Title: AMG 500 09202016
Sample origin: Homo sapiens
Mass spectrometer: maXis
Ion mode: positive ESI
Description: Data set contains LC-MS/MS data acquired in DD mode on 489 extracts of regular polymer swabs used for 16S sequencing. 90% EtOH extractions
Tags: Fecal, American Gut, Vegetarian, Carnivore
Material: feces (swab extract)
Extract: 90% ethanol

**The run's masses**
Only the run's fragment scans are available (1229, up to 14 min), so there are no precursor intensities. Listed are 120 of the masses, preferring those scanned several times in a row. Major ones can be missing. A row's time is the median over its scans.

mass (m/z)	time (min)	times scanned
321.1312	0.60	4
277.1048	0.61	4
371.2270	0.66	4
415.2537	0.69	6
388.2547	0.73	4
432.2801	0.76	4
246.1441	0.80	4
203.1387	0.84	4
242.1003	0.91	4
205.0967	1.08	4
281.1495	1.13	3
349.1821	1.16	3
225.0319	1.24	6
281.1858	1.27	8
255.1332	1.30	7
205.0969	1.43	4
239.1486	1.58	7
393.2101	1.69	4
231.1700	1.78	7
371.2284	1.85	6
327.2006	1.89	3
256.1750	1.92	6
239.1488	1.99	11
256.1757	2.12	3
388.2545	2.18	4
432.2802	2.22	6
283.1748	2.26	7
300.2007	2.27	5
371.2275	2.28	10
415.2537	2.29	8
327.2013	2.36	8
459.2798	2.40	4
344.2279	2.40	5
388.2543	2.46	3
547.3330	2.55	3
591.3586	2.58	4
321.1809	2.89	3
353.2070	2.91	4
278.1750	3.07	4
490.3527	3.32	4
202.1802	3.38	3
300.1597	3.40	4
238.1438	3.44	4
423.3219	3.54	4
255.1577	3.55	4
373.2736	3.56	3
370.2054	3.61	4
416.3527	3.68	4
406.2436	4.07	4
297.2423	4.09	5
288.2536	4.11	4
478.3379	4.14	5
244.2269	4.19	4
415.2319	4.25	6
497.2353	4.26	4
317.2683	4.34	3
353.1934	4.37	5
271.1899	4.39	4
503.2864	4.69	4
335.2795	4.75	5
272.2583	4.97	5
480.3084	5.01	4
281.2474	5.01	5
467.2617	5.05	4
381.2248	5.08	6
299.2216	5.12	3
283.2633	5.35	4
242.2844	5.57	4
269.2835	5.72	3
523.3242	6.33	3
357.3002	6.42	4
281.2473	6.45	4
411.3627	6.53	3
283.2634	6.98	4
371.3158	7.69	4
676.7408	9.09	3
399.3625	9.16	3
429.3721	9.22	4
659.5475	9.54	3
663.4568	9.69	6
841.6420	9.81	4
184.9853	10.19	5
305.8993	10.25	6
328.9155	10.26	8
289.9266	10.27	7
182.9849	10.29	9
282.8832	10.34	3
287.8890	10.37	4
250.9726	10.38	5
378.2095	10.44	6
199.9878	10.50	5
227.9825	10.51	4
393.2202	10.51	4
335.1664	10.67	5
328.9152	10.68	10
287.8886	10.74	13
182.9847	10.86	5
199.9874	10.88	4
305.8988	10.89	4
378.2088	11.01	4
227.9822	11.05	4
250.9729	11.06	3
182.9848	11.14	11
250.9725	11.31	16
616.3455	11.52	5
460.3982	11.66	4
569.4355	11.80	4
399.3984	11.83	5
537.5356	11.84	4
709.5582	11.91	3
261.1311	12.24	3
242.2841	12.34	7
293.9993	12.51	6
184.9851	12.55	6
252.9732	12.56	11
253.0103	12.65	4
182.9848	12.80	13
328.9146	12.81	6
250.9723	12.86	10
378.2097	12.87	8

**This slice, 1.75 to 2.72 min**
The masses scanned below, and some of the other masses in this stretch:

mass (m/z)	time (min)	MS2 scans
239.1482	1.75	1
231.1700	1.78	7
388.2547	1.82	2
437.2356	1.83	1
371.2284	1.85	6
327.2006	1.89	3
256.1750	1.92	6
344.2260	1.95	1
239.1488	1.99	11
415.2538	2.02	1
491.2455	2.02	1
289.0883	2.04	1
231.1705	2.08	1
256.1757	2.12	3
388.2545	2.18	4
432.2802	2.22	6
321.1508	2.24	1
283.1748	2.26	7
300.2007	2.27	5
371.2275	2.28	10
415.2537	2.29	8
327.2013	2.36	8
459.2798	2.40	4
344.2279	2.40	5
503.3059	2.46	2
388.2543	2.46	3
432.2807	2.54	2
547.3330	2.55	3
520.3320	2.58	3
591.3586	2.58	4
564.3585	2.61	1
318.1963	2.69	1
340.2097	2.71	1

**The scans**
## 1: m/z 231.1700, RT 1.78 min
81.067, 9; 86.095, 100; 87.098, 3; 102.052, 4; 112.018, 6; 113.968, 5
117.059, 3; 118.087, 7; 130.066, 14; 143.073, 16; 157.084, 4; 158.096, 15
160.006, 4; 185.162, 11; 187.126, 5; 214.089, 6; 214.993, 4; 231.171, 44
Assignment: Likely formula C11H22N2O3 ([M+H]+, ion C11H23N2O3+). Class: Carboxylic acids and derivatives.
Structure candidates for C11H22N2O3 [M+H]+, most likely first: H-Ile-Val-OH, CCC(C)C(N)C(=O)NC(C(=O)O)C(C)C: 14%; Leucylvaline, CC(C)CC(N)C(=O)NC(C(=O)O)C(C)C: 5%; other: 81%
Peak assignments: 86.095 C5H12N+ (C6H11NO3 lost); 231.171 C11H23N2O3+ (precursor)

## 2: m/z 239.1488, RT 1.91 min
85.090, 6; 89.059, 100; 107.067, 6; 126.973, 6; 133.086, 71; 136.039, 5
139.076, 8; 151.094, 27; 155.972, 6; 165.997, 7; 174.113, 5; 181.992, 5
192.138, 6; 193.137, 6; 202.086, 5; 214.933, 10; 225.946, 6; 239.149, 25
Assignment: Likely formula C10H22O6 ([M+H]+, ion C10H23O6+).
Structure candidates for C10H22O6 [M+H]+, most likely first: pentaethylene glycol, OCCOCCOCCOCCOCCO: 43%; other: 57%
Peak assignments: 89.059 C4H9O2+ (C6H14O4 lost); 133.086 C6H13O3+ (C4H10O3 lost); 139.076 C8H11O2+; 239.149 C10H23O6+ (precursor)

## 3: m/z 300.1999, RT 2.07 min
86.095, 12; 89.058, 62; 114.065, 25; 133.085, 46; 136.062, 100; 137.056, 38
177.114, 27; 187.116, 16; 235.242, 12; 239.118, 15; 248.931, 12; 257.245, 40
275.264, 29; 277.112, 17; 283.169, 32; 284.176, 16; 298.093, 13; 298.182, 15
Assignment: Tentative composition C12H30NO7+. This scan alone may not settle the call. Much of the strong signal is not assigned to this ion.

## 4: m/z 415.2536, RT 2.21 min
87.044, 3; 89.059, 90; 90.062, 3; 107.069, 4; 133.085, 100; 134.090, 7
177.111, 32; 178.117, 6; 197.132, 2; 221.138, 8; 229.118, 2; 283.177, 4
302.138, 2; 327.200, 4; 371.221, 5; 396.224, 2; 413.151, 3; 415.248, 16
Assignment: Nonaethylene glycol, C18H38O10, [M+H]+, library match (level 2). SMILES OCCOCCOCCOCCOCCOCCOCCOCCOCCO. Class: Organooxygen compounds.
Peak assignments: 87.044 C4H7O2+; 89.059 C4H9O2+ (*CCOCCO); 107.069 C4H11O3+ (*OCCOCCO); 133.085 C6H13O3+ (*CCOCCOCCO); 177.111 C8H17O4+ (*CCOCCOCCOCCO); 221.138 C10H21O5+ (*CCOCCOCCOCCOCCO); 327.200 C14H31O8+ (*OCCOCCOCCOCCOCCOCCOCCO); 415.248 C18H39O10+ (precursor)

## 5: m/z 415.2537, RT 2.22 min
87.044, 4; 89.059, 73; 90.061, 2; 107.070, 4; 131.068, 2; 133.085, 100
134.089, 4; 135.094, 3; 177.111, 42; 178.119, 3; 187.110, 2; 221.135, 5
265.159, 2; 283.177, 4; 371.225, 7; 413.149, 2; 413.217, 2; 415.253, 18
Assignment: [M+H]+, C18H38O10, OCCOCCOCCOCCOCCOCCOCCOCCOCCO, Nonaethylene glycol [level 2]. Belongs to Organic oxygen compounds > Organooxygen compounds.
Peak assignments: 87.044 C4H7O2+; 89.059 C4H9O2+ (*CCOCCO); 107.070 C4H11O3+ (*OCCOCCO); 133.085 C6H13O3+ (*CCOCCOCCO); 177.111 C8H17O4+ (*CCOCCOCCOCCO); 371.225 C16H35O9+ (C2H4O lost); 415.253 C18H39O10+ (precursor)

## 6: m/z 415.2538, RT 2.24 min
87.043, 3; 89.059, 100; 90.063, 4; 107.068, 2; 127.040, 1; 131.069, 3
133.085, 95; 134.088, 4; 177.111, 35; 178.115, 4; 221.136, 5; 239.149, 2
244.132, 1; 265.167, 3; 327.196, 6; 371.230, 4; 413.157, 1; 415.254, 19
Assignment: Level 2: Nonaethylene glycol | C18H38O10 | [M+H]+ | OCCOCCOCCOCCOCCOCCOCCOCCOCCO. Belongs to Organooxygen compounds.
Peak assignments: 87.043 C4H7O2+; 89.059 C4H9O2+ (*CCOCCO); 131.069 C6H11O3+; 133.085 C6H13O3+ (*CCOCCOCCO); 177.111 C8H17O4+ (*CCOCCOCCOCCO); 415.254 C18H39O10+ (precursor)

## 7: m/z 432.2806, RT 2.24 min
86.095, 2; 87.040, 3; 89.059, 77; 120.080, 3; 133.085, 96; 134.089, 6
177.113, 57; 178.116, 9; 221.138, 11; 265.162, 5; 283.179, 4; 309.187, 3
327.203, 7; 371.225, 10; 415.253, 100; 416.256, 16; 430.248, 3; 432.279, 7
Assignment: Comes out with scan 4, and the two masses fit one molecule, C18H38O10, as [M+H]+ there and [M+NH4]+ here. That would make the ion C18H42NO10+.
Peak assignments: 89.059 C4H9O2+; 133.085 C6H13O3+; 177.113 C11H15NO+•; 221.138 C10H21O5+; 371.225 C16H35O9+ (C2H7NO lost); 415.253 C18H39O10+ (NH3 lost); 432.279 C18H42NO10+ (precursor)

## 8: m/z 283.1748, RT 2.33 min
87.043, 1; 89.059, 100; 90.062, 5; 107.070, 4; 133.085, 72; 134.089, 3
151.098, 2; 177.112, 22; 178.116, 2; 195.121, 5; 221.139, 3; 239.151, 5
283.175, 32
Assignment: Putatively Hexaethylene glycol (C12H26O7, [M+H]+): OCCOCCOCCOCCOCCOCCO. Belongs to Organooxygen compounds.
Peak assignments: 87.043 C4H7O2+; 89.059 C4H9O2+ (*CCOCCO); 133.085 C6H13O3+ (*CCOCCOCCO); 177.112 C8H17O4+ (*CCOCCOCCOCCO); 195.121 C8H19O5+ (*OCCOCCOCCOCCO); 283.175 C12H27O7+ (precursor)

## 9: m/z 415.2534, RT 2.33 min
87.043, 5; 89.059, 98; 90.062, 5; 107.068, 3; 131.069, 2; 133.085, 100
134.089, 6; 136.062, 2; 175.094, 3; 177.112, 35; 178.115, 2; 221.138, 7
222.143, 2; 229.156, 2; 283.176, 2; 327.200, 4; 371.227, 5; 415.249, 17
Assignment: Putatively Nonaethylene glycol (C18H38O10, [M+H]+): OCCOCCOCCOCCOCCOCCOCCOCCOCCO. Belongs to Organic oxygen compounds > Organooxygen compounds.
Peak assignments: 87.043 C4H7O2+; 89.059 C4H9O2+ (*CCOCCO); 131.069 C6H11O3+; 133.085 C6H13O3+ (*CCOCCOCCO); 177.112 C8H17O4+ (*CCOCCOCCOCCO); 221.138 C10H21O5+ (*CCOCCOCCOCCOCCO); 327.200 C14H31O8+ (*OCCOCCOCCOCCOCCOCCOCCO); 371.227 C16H35O9+ (C2H4O lost); 415.249 C18H39O10+ (precursor)

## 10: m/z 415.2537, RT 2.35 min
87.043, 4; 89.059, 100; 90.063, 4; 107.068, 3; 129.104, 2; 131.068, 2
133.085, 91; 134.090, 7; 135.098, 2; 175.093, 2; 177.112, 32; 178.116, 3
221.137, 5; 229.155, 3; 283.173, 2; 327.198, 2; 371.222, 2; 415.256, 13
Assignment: Nonaethylene glycol, C18H38O10, [M+H]+, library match (level 2). SMILES OCCOCCOCCOCCOCCOCCOCCOCCOCCO. Belongs to Organic oxygen compounds > Organooxygen compounds.
Peak assignments: 87.043 C4H7O2+; 89.059 C4H9O2+ (*CCOCCO); 133.085 C6H13O3+ (*CCOCCOCCO); 177.112 C8H17O4+ (*CCOCCOCCOCCO); 221.137 C10H21O5+ (*CCOCCOCCOCCOCCO); 283.173 C12H27O7+ (*OCCOCCOCCOCCOCCOCCO); 415.256 C18H39O10+ (precursor)

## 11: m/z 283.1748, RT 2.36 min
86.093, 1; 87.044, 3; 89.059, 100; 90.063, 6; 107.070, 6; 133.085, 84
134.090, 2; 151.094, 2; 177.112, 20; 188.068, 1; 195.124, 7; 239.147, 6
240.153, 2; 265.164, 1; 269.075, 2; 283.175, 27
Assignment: Putatively Hexaethylene glycol (C12H26O7, [M+H]+): OCCOCCOCCOCCOCCOCCO. (Organic oxygen compounds / Organooxygen compounds).
Peak assignments: 87.044 C4H7O2+; 89.059 C4H9O2+ (*CCOCCO); 133.085 C6H13O3+ (*CCOCCOCCO); 177.112 C8H17O4+ (*CCOCCOCCOCCO); 239.147 C10H23O6+ (C2H4O lost); 283.175 C12H27O7+ (precursor)

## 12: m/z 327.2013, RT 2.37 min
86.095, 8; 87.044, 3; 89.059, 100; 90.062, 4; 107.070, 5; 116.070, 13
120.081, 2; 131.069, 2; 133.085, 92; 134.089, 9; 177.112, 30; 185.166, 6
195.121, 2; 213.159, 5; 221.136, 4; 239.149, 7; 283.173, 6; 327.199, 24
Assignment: heptaethylene glycol, OCCOCCOCCOCCOCCOCCOCCO or a close isomer (C14H30O8, [M+H]+). Class: Organooxygen compounds.
Structure candidates for C14H30O8 [M+H]+, most likely first: heptaethylene glycol, OCCOCCOCCOCCOCCOCCOCCO: 48%; other: 52%
Peak assignments: 89.059 C4H9O2+; 107.070 C4H11O3+; 133.085 C6H13O3+ (C8H18O5 lost); 177.112 C8H17O4+ (C6H14O4 lost); 221.136 C10H21O5+ (C4H10O3 lost); 283.173 C12H27O7+ (C2H4O lost); 327.199 C14H31O8+ (precursor)

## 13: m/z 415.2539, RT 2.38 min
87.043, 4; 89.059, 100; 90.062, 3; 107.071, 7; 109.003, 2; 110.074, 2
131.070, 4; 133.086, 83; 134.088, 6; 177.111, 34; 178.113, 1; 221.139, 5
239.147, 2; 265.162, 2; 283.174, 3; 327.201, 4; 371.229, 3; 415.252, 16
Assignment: Level 2: Nonaethylene glycol | C18H38O10 | [M+H]+ | OCCOCCOCCOCCOCCOCCOCCOCCOCCO. (Organic oxygen compounds / Organooxygen compounds).
Peak assignments: 87.043 C4H7O2+; 89.059 C4H9O2+ (*CCOCCO); 131.070 C6H11O3+; 133.086 C6H13O3+ (*CCOCCOCCO); 177.111 C8H17O4+ (*CCOCCOCCOCCO); 239.147 C10H23O6+ (*OCCOCCOCCOCCOCCO); 283.174 C12H27O7+ (*OCCOCCOCCOCCOCCOCCO); 327.201 C14H31O8+ (*OCCOCCOCCOCCOCCOCCOCCO)

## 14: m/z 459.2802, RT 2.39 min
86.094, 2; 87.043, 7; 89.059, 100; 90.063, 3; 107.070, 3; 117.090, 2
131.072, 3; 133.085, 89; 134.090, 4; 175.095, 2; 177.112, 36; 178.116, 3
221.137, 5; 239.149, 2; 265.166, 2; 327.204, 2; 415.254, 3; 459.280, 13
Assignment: Level 3: C20H42O11 | [M+H]+ | decaethylene glycol or isomer | O(CCOCCOCCO)CCOCCOCCOCCOCCOCCOCCO. (Organic oxygen compounds / Organooxygen compounds).
Peak assignments: 87.043 C4H7O2+; 89.059 C4H9O2+; 107.070 C4H11O3+; 117.090 C6H13O2+; 133.085 C6H13O3+; 175.095 C8H15O4+; 177.112 C8H17O4+; 221.137 C10H21O5+; 459.280 C20H43O11+ (precursor)

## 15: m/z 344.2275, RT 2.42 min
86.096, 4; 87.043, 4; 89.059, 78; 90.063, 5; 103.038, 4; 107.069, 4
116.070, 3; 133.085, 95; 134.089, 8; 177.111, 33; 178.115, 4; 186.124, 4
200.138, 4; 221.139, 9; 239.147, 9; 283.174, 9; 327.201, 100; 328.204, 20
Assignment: Comes out with scan 12, and together they fit one molecule, C14H30O8, as [M+H]+ there and [M+NH4]+ here. Tentatively heptaethylene glycol, OCCOCCOCCOCCOCCOCCOCCO (C14H30O8, [M+NH4]+). Class: Organooxygen compounds.
Structure candidates for C14H30O8 [M+NH4]+, most likely first: heptaethylene glycol, OCCOCCOCCOCCOCCOCCOCCO: 55%; other: 45%
Peak assignments: 87.043 C4H7O2+; 89.059 C4H9O2+; 103.038 C4H7O3+; 133.085 C6H13O3+; 177.111 C8H17O4+; 239.147 C10H23O6+ (C4H11NO2 lost); 283.174 C12H27O7+ (C2H7NO lost); 327.201 C14H31O8+ (NH3 lost)

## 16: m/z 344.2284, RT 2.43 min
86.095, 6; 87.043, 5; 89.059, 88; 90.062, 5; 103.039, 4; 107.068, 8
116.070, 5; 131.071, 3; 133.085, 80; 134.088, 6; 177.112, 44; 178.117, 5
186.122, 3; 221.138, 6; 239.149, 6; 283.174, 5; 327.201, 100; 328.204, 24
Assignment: Comes out with scan 12, and together they fit one molecule, C14H30O8, as [M+H]+ there and [M+NH4]+ here. Tentatively heptaethylene glycol, OCCOCCOCCOCCOCCOCCOCCO (C14H30O8, [M+NH4]+). Class: Organooxygen compounds.
Structure candidates for C14H30O8 [M+NH4]+, most likely first: heptaethylene glycol, OCCOCCOCCOCCOCCOCCOCCO: 55%; other: 45%
Peak assignments: 87.043 C4H7O2+; 89.059 C4H9O2+; 133.085 C6H13O3+; 177.112 C8H17O4+; 283.174 C12H27O7+ (C2H7NO lost); 327.201 C14H31O8+ (NH3 lost)

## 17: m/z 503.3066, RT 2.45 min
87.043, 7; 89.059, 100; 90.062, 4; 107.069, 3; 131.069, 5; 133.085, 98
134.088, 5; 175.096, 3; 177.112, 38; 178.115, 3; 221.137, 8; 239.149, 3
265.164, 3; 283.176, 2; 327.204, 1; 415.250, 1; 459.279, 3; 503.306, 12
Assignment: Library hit: undecaethylene glycol; C22H46O12; [M+H]+; OCCOCCOCCOCCOCCOCCOCCOCCOCCOCCOCCO. Belongs to Organooxygen compounds.
Peak assignments: 87.043 C4H7O2+; 89.059 C4H9O2+ (*CCOCCO); 107.069 C4H11O3+ (*OCCOCCO); 131.069 C6H11O3+; 133.085 C6H13O3+ (*CCOCCOCCO); 175.096 C8H15O4+; 177.112 C8H17O4+ (*CCOCCOCCOCCO); 221.137 C10H21O5+ (*CCOCCOCCOCCOCCO); 239.149 C10H23O6+ (*OCCOCCOCCOCCOCCO); 265.164 C12H25O6+ (*CCOCCOCCOCCOCCOCCO); 503.306 C22H47O12+ (precursor)

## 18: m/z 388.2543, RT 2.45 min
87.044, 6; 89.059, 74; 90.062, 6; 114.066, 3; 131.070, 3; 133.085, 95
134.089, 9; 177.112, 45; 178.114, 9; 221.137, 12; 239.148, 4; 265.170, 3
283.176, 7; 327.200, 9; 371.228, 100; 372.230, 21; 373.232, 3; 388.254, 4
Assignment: Ion formula C16H38NO9+; adduct and structure open. Class: Organooxygen compounds.
Peak assignments: 87.044 C4H7O2+; 89.059 C4H9O2+; 133.085 C6H13O3+; 177.112 C8H17O4+; 239.148 C10H23O6+ (C6H15NO3 lost); 327.200 C14H31O8+ (C2H7NO lost); 388.254 C16H38NO9+ (precursor)

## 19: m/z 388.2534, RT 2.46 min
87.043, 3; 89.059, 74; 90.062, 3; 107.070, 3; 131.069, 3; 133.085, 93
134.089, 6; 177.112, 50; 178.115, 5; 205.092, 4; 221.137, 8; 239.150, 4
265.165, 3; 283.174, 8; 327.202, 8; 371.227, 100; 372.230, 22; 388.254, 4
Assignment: C16H34O9, seen as [M+NH4]+; assigned to Octaethylene glycol, OCCOCCOCCOCCOCCOCCOCCOCCO. Class: Organooxygen compounds.
Structure candidates for C16H34O9 [M+NH4]+, most likely first: Octaethylene glycol, OCCOCCOCCOCCOCCOCCOCCOCCO: 90%; other: 10%
Peak assignments: 89.059 C4H9O2+ (*CCOCCO); 133.085 C6H13O3+ (*CCOCCOCCO); 177.112 C8H17O4+ (*CCOCCOCCOCCO); 283.174 C12H27O7+ (*OCCOCCOCCOCCOCCOCCO); 371.227 C16H35O9+ (NH3 lost); 388.254 C16H38NO9+ (precursor)

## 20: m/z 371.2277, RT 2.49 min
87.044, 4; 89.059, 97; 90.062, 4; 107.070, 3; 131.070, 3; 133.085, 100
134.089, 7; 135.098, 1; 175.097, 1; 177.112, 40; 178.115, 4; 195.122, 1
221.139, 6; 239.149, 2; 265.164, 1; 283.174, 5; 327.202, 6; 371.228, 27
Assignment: Ion formula C16H35O9+; adduct and structure open. Class: Organooxygen compounds.
Peak assignments: 89.059 C4H9O2+; 133.085 C6H13O3+; 177.112 C8H17O4+ (C8H18O5 lost); 283.174 C12H27O7+ (C4H8O2 lost); 371.228 C16H35O9+ (precursor)

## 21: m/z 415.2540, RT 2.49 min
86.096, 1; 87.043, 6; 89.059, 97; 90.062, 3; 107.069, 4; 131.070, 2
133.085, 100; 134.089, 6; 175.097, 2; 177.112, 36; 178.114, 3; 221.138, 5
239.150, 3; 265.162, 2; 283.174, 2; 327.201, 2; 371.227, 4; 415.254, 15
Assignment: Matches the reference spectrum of Nonaethylene glycol. Formula C18H38O10, ion [M+H]+, structure OCCOCCOCCOCCOCCOCCOCCOCCOCCO. A positional isomer or stereoisomer could give the same spectrum. Class: Organooxygen compounds.
Peak assignments: 87.043 C4H7O2+; 89.059 C4H9O2+ (*CCOCCO); 107.069 C4H11O3+ (*OCCOCCO); 131.070 C6H11O3+; 133.085 C6H13O3+ (*CCOCCOCCO); 177.112 C8H17O4+ (*CCOCCOCCOCCO); 221.138 C10H21O5+ (*CCOCCOCCOCCOCCO); 265.162 C12H25O6+ (*CCOCCOCCOCCOCCOCCO); 283.174 C12H27O7+ (*OCCOCCOCCOCCOCCOCCO); 327.201 C14H31O8+ (*OCCOCCOCCOCCOCCOCCOCCO); 371.227 C16H35O9+ (C2H4O lost); 415.254 C18H39O10+ (precursor)

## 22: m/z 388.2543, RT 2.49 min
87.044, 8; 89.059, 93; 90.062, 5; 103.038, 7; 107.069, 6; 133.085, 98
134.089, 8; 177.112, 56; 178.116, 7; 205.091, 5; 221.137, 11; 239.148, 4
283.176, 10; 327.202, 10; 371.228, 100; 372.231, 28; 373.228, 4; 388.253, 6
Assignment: Ion formula C16H38NO9+; adduct and structure open. Class: Organooxygen compounds.
Peak assignments: 87.044 C4H7O2+; 89.059 C4H9O2+; 103.038 C4H7O3+; 107.069 C4H11O3+; 133.085 C6H13O3+; 177.112 C8H17O4+; 239.148 C10H23O6+ (C6H15NO3 lost); 388.253 C16H38NO9+ (precursor)

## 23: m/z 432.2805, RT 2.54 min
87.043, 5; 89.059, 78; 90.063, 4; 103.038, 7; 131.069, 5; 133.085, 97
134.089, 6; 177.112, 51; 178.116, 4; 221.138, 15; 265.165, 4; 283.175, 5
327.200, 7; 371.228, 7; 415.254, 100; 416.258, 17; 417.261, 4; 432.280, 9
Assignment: Ion formula C18H42NO10+; adduct and structure open. Class: Organooxygen compounds.
Peak assignments: 87.043 C4H7O2+; 89.059 C4H9O2+; 103.038 C4H7O3+; 131.069 C6H11O3+; 133.085 C6H13O3+; 177.112 C8H17O4+; 283.175 C12H27O7+ (C6H15NO3 lost); 327.200 C14H31O8+ (C4H11NO2 lost); 432.280 C18H42NO10+ (precursor)

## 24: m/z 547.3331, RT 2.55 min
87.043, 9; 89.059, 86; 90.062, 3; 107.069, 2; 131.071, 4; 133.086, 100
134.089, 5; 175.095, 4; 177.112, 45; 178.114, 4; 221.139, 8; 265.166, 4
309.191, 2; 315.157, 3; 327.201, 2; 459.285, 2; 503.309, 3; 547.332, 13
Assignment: [M+H]+ of C24H50O13, probably dodecaethylene glycol, OCCOCCOCCOCCOCCOCCOCCOCCOCCOCCOCCOCCO. Class: Organooxygen compounds.
Structure candidates for C24H50O13 [M+H]+, most likely first: dodecaethylene glycol, OCCOCCOCCOCCOCCOCCOCCOCCOCCOCCOCCOCCO: 71%; other: 29%
Peak assignments: 87.043 C4H7O2+; 89.059 C4H9O2+ (*CCOCCO); 131.071 C6H11O3+; 133.086 C6H13O3+ (*CCOCCOCCO); 175.095 C8H15O4+; 177.112 C8H17O4+ (*CCOCCOCCOCCO); 547.332 C24H51O13+ (precursor)

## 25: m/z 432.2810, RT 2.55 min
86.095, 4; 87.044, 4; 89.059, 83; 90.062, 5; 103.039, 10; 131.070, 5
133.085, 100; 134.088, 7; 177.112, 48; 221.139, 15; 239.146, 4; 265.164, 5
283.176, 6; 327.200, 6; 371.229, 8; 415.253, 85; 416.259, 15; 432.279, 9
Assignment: [M+NH4]+ of C18H38O10, probably Nonaethylene glycol, OCCOCCOCCOCCOCCOCCOCCOCCOCCO. Class: Organooxygen compounds.
Structure candidates for C18H38O10 [M+NH4]+, most likely first: Nonaethylene glycol, OCCOCCOCCOCCOCCOCCOCCOCCOCCO: 85%; other: 15%
Peak assignments: 89.059 C4H9O2+ (*CCOCCO); 103.039 C4H7O3+; 131.070 C6H11O3+; 133.085 C6H13O3+ (*CCOCCOCCO); 327.200 C14H31O8+ (*OCCOCCOCCOCCOCCOCCOCCO); 415.253 C18H39O10+ (NH3 lost); 432.279 C18H42NO10+ (precursor)

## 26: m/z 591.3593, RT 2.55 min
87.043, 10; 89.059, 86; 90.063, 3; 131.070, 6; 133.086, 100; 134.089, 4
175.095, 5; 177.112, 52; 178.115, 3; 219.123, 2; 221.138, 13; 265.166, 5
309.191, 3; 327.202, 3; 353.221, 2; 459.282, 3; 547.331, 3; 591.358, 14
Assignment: Putatively HO-PEG13-OH (C26H54O14, [M+H]+): C(COCCOCCOCCO)OCCOCCOCCOCCOCCOCCOCCOCCOCCO.
Peak assignments: 87.043 C4H7O2+; 89.059 C4H9O2+ (*CCOCCO); 131.070 C6H11O3+; 133.086 C6H13O3+ (*CCOCCOCCO); 175.095 C8H15O4+; 177.112 C8H17O4+ (*CCOCCOCCOCCO); 221.138 C10H21O5+ (*CCOCCOCCOCCOCCO); 591.358 C26H55O14+ (precursor)

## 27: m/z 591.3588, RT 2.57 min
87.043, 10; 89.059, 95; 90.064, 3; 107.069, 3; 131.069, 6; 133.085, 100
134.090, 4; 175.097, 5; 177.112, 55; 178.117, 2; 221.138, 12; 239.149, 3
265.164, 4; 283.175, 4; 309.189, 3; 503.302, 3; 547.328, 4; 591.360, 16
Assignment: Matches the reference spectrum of HO-PEG13-OH. Formula C26H54O14, ion [M+H]+, structure OCCOCCOCCOCCOCCOCCOCCOCCOCCOCCOCCOCCOCCO.
Peak assignments: 87.043 C4H7O2+; 89.059 C4H9O2+ (*CCOCCO); 131.069 C6H11O3+; 133.085 C6H13O3+ (*CCOCCOCCO); 177.112 C8H17O4+ (*CCOCCOCCOCCO); 221.138 C10H21O5+ (*CCOCCOCCOCCOCCO); 265.164 C12H25O6+ (*CCOCCOCCOCCOCCOCCO); 591.360 C26H55O14+ (precursor)

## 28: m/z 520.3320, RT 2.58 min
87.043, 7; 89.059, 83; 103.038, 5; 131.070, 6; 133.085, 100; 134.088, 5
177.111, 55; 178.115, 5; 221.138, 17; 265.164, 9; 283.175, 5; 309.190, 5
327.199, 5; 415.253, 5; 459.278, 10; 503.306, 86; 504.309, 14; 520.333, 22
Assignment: Tentative: undecaethylene glycol (C22H46O12, [M+NH4]+), C(COCCOCCOCCOCCO)OCCOCCOCCOCCOCCOCCO, or a close isomer. Class: Organic oxygen compounds > Organooxygen compounds.
Peak assignments: 87.043 C4H7O2+; 89.059 C4H9O2+; 131.070 C6H11O3+; 133.085 C6H13O3+; 177.111 C8H17O4+; 221.138 C10H21O5+; 503.306 C22H47O12+ (NH3 lost); 520.333 C22H50NO12+ (precursor)

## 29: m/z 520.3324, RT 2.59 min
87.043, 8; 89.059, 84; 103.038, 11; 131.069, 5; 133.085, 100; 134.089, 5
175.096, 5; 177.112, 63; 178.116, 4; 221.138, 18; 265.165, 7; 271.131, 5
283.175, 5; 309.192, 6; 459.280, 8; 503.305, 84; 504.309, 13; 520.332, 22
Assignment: Level 3: C22H46O12 | [M+NH4]+ | undecaethylene glycol or isomer | OCCOCCOCCOCCOCCOCCOCCOCCOCCOCCOCCO. Class: Organic oxygen compounds > Organooxygen compounds.
Peak assignments: 87.043 C4H7O2+; 89.059 C4H9O2+; 133.085 C6H13O3+; 175.096 C8H15O4+; 177.112 C8H17O4+; 221.138 C10H21O5+; 271.131 C17H19O3+; 503.305 C22H47O12+ (NH3 lost); 520.332 C22H50NO12+ (precursor)

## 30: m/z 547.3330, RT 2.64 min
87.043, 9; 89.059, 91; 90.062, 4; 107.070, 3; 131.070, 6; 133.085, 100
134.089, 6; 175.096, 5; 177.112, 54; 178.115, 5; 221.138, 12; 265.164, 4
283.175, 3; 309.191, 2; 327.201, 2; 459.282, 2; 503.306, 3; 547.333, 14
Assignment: [M+H]+ of C24H50O13, probably dodecaethylene glycol, OCCOCCOCCOCCOCCOCCOCCOCCOCCOCCOCCOCCO. Class: Organooxygen compounds.
Structure candidates for C24H50O13 [M+H]+, most likely first: dodecaethylene glycol, OCCOCCOCCOCCOCCOCCOCCOCCOCCOCCOCCOCCO: 71%; other: 29%
Peak assignments: 87.043 C4H7O2+; 89.059 C4H9O2+ (*CCOCCO); 131.070 C6H11O3+; 133.085 C6H13O3+ (*CCOCCOCCO); 175.096 C8H15O4+; 177.112 C8H17O4+ (*CCOCCOCCOCCO); 221.138 C10H21O5+ (*CCOCCOCCOCCOCCO); 265.164 C12H25O6+ (*CCOCCOCCOCCOCCOCCO); 547.333 C24H51O13+ (precursor)

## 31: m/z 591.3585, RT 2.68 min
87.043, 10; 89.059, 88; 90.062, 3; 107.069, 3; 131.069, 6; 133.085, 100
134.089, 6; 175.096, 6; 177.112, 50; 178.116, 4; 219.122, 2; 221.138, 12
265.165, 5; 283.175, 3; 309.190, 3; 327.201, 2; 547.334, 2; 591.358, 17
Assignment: [M+H]+, C26H54O14, OCCOCCOCCOCCOCCOCCOCCOCCOCCOCCOCCOCCOCCO, HO-PEG13-OH [level 2].
Peak assignments: 87.043 C4H7O2+; 89.059 C4H9O2+ (*CCOCCO); 131.069 C6H11O3+; 133.085 C6H13O3+ (*CCOCCOCCO); 175.096 C8H15O4+; 177.112 C8H17O4+ (*CCOCCOCCOCCO); 221.138 C10H21O5+ (*CCOCCOCCOCCOCCO); 265.165 C12H25O6+ (*CCOCCOCCOCCOCCOCCO); 591.358 C26H55O14+ (precursor)

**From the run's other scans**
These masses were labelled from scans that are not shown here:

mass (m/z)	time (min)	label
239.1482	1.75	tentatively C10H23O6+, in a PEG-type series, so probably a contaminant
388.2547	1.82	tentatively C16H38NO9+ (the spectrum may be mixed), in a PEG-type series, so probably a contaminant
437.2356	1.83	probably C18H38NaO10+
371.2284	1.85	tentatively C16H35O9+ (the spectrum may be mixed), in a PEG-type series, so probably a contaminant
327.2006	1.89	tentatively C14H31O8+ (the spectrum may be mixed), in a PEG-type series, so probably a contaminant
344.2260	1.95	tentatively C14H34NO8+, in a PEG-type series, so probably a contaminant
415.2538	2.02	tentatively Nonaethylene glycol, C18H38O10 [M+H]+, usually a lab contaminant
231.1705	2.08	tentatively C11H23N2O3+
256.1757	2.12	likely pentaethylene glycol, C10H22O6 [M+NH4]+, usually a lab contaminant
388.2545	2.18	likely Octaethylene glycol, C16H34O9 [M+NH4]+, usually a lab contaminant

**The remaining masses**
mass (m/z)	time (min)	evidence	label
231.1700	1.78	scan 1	probably C11H22N2O3 [M+H]+
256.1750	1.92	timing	probably [M+NH4]+ of the molecule that gives 239.1488 (C10H22O6), in a PEG-type series, so probably a contaminant
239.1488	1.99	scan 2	probably C10H22O6 [M+H]+, in a PEG-type series, so probably a contaminant
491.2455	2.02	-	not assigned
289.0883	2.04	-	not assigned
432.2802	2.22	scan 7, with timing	probably [M+NH4]+ of the molecule that gives 415.2537 (putatively Nonaethylene glycol), usually a lab contaminant
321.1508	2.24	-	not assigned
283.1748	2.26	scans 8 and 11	putatively Hexaethylene glycol, C12H26O7 [M+H]+, usually a lab contaminant
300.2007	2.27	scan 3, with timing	probably [M+NH4]+ of the molecule that gives 283.1748 (putatively Hexaethylene glycol), usually a lab contaminant
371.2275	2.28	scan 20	C16H35O9+, in a PEG-type series, so probably a contaminant
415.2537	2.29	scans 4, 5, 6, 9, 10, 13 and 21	putatively Nonaethylene glycol, C18H38O10 [M+H]+, usually a lab contaminant
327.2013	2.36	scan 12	heptaethylene glycol or an isomer, C14H30O8 [M+H]+, usually a lab contaminant
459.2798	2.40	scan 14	tentatively decaethylene glycol or an isomer, C20H42O11 [M+H]+, usually a lab contaminant
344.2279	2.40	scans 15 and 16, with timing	probably [M+NH4]+ of the molecule that gives 327.2013 (heptaethylene glycol or an isomer), usually a lab contaminant
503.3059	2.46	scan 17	putatively undecaethylene glycol, C22H46O12 [M+H]+, usually a lab contaminant
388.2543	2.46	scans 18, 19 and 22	Octaethylene glycol, C16H34O9 [M+NH4]+, usually a lab contaminant
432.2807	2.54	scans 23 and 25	likely Nonaethylene glycol, C18H38O10 [M+NH4]+, usually a lab contaminant
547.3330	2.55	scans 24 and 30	likely dodecaethylene glycol, C24H50O13 [M+H]+, usually a lab contaminant
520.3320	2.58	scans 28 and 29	tentatively undecaethylene glycol or an isomer, C22H46O12 [M+NH4]+, usually a lab contaminant
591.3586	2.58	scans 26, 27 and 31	putatively HO-PEG13-OH, C26H54O14 [M+H]+, usually a lab contaminant
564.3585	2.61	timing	probably [M+NH4]+ of the molecule that gives 547.3330 (likely dodecaethylene glycol), usually a lab contaminant
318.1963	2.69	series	probably an ethoxylated polymer, one of a series with steps of C2H4O
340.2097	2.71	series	probably an ethoxylated polymer, one of a series with steps of C2H4O

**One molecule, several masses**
- At 1.99 min, 2 masses probably come from one molecule, C10H22O6, in a PEG-type series, so probably a contaminant: 239.1488 [M+H]+ and 256.1750 [M+NH4]+.
- At 2.26 min, 2 masses probably come from one molecule, putatively Hexaethylene glycol (C12H26O7), usually a lab contaminant: 283.1748 [M+H]+ and 300.2007 [M+NH4]+.
- At 2.29 min, 2 masses probably come from one molecule, putatively Nonaethylene glycol (C18H38O10), usually a lab contaminant: 415.2537 [M+H]+ and 432.2802 [M+NH4]+.
- At 2.36 min, 2 masses probably come from one molecule, heptaethylene glycol or an isomer (C14H30O8), usually a lab contaminant: 327.2013 [M+H]+ and 344.2279 [M+NH4]+.
- At 2.55 min, 2 masses probably come from one molecule, likely dodecaethylene glycol (C24H50O13), usually a lab contaminant: 547.3330 [M+H]+ and 564.3585 [M+NH4]+.